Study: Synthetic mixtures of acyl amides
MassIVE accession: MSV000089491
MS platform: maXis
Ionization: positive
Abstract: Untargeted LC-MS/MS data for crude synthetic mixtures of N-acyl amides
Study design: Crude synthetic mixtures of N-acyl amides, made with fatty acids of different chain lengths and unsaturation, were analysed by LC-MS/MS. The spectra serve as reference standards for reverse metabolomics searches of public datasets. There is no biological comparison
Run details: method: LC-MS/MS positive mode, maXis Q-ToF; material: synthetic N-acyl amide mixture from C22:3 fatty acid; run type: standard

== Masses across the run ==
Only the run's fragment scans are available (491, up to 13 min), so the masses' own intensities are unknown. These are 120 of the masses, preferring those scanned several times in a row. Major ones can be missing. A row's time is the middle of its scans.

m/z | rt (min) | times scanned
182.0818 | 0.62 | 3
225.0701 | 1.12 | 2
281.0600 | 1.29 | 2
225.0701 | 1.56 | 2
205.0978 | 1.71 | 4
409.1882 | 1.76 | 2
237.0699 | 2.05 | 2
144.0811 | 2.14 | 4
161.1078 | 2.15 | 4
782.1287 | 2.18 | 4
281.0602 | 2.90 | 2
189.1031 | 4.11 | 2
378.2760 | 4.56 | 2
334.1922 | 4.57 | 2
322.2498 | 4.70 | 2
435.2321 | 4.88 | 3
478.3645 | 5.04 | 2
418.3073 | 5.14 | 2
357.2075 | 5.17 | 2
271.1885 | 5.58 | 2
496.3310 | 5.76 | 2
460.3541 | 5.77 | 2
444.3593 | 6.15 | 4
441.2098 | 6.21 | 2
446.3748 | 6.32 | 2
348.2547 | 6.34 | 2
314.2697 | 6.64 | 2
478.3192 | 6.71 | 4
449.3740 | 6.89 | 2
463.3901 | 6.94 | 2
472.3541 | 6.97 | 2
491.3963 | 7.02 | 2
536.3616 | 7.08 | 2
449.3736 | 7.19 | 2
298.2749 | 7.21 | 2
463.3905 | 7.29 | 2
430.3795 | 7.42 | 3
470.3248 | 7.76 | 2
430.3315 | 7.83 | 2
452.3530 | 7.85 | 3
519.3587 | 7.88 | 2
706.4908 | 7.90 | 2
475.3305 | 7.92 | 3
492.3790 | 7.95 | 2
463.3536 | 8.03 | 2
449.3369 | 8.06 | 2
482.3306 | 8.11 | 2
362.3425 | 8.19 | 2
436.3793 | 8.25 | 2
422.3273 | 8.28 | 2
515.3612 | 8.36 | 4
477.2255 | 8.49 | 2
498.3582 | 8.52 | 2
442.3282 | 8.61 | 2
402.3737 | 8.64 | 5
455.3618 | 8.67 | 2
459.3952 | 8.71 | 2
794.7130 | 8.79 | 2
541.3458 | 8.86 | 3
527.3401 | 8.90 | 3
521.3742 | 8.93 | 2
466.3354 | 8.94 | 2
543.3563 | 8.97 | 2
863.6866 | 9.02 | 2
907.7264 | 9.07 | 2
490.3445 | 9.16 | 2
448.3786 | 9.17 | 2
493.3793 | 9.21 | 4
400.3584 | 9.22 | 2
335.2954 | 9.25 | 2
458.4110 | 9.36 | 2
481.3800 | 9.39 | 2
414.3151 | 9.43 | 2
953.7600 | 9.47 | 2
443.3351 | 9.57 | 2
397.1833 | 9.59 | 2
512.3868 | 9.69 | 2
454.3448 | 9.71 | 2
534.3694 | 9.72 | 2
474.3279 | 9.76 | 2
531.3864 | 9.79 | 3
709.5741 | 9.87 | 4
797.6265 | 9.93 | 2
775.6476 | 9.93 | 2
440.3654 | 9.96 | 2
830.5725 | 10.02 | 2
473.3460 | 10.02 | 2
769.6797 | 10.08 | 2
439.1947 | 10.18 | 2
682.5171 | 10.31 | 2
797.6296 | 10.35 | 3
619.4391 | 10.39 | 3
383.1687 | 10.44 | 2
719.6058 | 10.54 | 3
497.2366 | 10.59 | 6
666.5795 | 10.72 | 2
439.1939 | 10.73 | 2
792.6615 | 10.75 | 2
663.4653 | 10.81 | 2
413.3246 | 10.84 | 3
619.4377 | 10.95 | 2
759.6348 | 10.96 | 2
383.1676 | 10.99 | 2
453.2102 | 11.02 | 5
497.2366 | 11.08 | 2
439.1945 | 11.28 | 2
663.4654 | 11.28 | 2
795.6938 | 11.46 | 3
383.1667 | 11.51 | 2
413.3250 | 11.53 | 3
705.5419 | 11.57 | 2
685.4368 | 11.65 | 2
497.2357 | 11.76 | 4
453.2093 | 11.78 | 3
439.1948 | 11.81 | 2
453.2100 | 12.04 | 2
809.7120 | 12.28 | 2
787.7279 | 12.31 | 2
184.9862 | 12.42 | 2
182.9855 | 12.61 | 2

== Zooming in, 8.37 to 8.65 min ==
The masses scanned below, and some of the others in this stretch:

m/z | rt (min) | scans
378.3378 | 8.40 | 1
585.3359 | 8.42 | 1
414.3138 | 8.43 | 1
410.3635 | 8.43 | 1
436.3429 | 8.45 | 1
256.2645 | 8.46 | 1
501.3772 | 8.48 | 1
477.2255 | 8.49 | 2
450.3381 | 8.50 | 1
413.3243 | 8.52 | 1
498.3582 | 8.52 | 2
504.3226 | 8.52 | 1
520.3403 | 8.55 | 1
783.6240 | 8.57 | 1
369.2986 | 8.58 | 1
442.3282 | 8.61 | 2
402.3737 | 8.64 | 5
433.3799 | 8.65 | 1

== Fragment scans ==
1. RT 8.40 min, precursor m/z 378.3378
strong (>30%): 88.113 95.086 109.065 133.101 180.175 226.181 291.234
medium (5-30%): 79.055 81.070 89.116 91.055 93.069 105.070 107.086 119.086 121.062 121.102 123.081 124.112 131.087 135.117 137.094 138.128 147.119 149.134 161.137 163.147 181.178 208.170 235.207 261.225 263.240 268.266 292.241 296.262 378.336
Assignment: Tentative composition C24H44NO2+. May be an in-source fragment. (p = 0.54).
Peak assignments: 378.336 C24H44NO2+ (precursor); 292.241 C19H32O2+•; 291.234 C19H31O2+; 226.181 C13H24NO2+; 208.170 C13H22NO+; 180.175 C12H22N+; 138.128 C9H16N+; 135.117 C10H15+; 133.101 C10H13+; 131.087 C10H11+; 124.112 C8H14N+; 123.081 C8H11O+; 121.102 C9H13+; 119.086 C9H11+; 109.065 C7H9O+; 107.086 C8H11+; 105.070 C8H9+; 95.086 C7H11+; 91.055 C7H7+; 88.113 C5H14N+; 81.070 C6H9+; 79.055 C6H7+

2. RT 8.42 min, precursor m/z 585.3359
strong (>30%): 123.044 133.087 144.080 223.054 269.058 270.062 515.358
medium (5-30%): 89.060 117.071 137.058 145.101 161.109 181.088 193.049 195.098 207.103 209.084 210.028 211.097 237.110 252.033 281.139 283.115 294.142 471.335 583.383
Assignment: By mass alone: 145.101 C11H13+, 133.087 C6H13O3+, 117.071 C9H9+, 89.060 C4H9O2+. No formula scored well. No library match.

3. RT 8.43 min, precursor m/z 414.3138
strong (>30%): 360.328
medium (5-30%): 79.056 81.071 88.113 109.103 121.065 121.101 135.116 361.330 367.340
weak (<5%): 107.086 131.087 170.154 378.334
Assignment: By mass alone: 135.116 C10H15+, 121.101 C9H13+, 88.113 C5H14N+, 81.071 C6H9+. No formula scored well. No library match.

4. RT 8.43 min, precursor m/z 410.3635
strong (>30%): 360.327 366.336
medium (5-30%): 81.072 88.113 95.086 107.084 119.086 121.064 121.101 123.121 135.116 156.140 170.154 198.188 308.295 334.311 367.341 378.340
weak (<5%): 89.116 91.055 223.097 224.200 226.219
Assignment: Ion formula C25H48NO3+; adduct and structure open. (p = 0.96).
Peak assignments: 366.336 C23H44NO2+; 360.327 C24H42NO+; 334.311 C22H40NO+; 308.295 C20H38NO+; 170.154 C10H20NO+; 121.101 C9H13+; 121.064 C8H9O+; 119.086 C9H11+; 95.086 C7H11+; 91.055 C7H7+; 88.113 C5H14N+

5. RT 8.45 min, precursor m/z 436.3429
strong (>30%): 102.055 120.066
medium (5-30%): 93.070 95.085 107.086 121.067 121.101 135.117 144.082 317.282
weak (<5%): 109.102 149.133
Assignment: C26H45NO4, seen as [M+H]+: FA 22:3 amide of threonine. Belongs to N-acyl amide.
Peak assignments: 149.133 C11H17+; 135.117 C10H15+; 121.101 C9H13+; 120.066 C4H10NO3+; 107.086 C8H11+; 102.055 C4H8NO2+; 95.085 C7H11+; 93.070 C7H9+

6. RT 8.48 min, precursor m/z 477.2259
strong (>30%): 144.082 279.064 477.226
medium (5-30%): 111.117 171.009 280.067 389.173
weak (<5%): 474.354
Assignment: By mass alone: 111.117 C8H15+. No formula scored well. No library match.

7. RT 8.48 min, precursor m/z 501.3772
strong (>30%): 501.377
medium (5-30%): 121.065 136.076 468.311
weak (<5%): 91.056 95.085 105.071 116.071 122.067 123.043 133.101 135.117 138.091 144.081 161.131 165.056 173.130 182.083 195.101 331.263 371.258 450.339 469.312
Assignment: By mass alone: 133.101 C10H13+, 121.065 C8H9O+, 116.071 C5H10NO2+, 105.071 C8H9+, 95.085 C7H11+. No formula scored well. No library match.

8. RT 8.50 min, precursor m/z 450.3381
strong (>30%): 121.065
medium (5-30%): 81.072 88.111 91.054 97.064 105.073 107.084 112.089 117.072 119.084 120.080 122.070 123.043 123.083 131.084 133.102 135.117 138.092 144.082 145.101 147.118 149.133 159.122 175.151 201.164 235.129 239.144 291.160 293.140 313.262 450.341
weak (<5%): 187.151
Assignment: Ion formula C30H44NO2+; adduct and structure open. (p = 1.00).
Peak assignments: 450.341 C30H44NO2+ (precursor); 239.144 C17H19O+; 201.164 C15H21+; 149.133 C11H17+; 147.118 C11H15+; 145.101 C11H13+; 138.092 C8H12NO+; 135.117 C10H15+; 133.102 C10H13+; 121.065 C8H9O+; 120.080 C8H10N+; 97.064 C6H9O+; 91.054 C7H7+; 88.111 C5H14N+

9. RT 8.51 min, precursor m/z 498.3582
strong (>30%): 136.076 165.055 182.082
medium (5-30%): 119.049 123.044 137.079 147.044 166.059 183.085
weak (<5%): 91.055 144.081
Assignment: Ion formula C31H48NO4+; adduct and structure open. (p = 0.99).
Peak assignments: 182.082 C9H12NO3+; 165.055 C9H9O3+; 147.044 C9H7O2+; 136.076 C8H10NO+; 123.044 C7H7O2+; 119.049 C8H7O+; 91.055 C7H7+

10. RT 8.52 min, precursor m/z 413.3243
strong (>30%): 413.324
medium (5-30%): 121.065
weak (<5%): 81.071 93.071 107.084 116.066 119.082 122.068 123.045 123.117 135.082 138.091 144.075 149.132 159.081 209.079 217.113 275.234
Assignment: By mass alone: 149.132 C11H17+, 123.045 C7H7O2+, 93.071 C7H9+. No formula scored well. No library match.

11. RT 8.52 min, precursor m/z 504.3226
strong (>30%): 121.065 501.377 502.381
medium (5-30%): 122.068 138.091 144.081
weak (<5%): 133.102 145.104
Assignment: By mass alone: 121.065 C8H9O+. No formula scored well. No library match.

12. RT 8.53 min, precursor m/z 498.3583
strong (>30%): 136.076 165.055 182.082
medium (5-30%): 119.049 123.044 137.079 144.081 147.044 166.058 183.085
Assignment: Likely formula C31H47NO4 ([M+H]+, ion C31H48NO4+). (p = 0.99). Class: Carboxylic acids and derivatives.
Peak assignments: 182.082 C9H12NO3+; 165.055 C9H9O3+; 147.044 C9H7O2+; 136.076 C8H10NO+; 123.044 C7H7O2+; 119.049 C8H7O+

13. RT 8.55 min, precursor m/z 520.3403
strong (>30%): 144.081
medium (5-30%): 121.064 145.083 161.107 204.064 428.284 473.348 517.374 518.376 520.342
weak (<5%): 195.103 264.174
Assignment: Appears at about the same time as scan 12, and the two masses fit one molecule, C31H47NO4, as [M+H]+ there and [M+Na]+ here. Without that clue: By mass alone: 161.107 C10H13N2+. No formula scored well. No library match.

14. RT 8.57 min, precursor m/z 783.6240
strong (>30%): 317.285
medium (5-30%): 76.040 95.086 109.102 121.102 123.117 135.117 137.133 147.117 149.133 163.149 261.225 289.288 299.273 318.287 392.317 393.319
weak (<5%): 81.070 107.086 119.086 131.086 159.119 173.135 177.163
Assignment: By mass alone: 149.133 C11H17+, 147.117 C11H15+, 137.133 C10H17+, 135.117 C10H15+, 123.117 C9H15+, 121.102 C9H13+, 109.102 C8H13+, 95.086 C7H11+, 76.040 C2H6NO2+. No formula scored well. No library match.

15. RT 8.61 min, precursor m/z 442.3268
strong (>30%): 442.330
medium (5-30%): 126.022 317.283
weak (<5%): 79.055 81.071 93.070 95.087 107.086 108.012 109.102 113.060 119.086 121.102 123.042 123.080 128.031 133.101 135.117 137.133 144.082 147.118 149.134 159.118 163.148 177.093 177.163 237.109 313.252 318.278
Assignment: By mass alone: 163.148 C12H19+, 159.118 C12H15+, 147.118 C11H15+, 135.117 C10H15+, 133.101 C10H13+, 121.102 C9H13+, 109.102 C8H13+, 107.086 C8H11+, 93.070 C7H9+, 81.071 C6H9+, 79.055 C6H7+. No formula scored well. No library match.

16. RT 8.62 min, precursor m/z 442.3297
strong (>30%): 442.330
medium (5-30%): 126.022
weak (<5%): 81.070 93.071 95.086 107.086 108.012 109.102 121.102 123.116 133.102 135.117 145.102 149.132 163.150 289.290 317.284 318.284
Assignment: By mass alone: 145.102 C11H13+, 135.117 C10H15+, 121.102 C9H13+, 109.102 C8H13+, 107.086 C8H11+, 95.086 C7H11+, 81.070 C6H9+. No formula scored well. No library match.

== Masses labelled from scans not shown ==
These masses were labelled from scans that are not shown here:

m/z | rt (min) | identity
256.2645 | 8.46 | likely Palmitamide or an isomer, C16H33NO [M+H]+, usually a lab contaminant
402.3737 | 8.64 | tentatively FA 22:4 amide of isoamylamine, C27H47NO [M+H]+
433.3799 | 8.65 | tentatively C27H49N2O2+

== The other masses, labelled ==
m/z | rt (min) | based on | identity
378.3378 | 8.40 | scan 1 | tentatively C24H44NO2+
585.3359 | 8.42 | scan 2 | not assigned
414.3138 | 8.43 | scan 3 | not assigned
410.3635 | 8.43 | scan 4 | C25H48NO3+
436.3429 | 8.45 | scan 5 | putatively FA 22:3 amide of threonine, C26H45NO4 [M+H]+
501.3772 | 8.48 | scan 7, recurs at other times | not assigned (perhaps background, or a peak's tail)
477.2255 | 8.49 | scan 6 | not assigned
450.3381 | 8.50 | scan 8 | C30H44NO2+
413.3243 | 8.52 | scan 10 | not assigned
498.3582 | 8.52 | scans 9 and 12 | probably C31H47NO4 [M+H]+
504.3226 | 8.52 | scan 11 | not assigned
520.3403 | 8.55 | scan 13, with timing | probably [M+Na]+ of the molecule that gives 498.3582 (C31H47NO4)
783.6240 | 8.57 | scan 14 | not assigned
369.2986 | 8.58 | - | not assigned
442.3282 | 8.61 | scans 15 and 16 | not assigned

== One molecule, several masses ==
- At 8.52 min, 2 masses probably come from one molecule, C31H47NO4: 498.3582 [M+H]+ and 520.3403 [M+Na]+.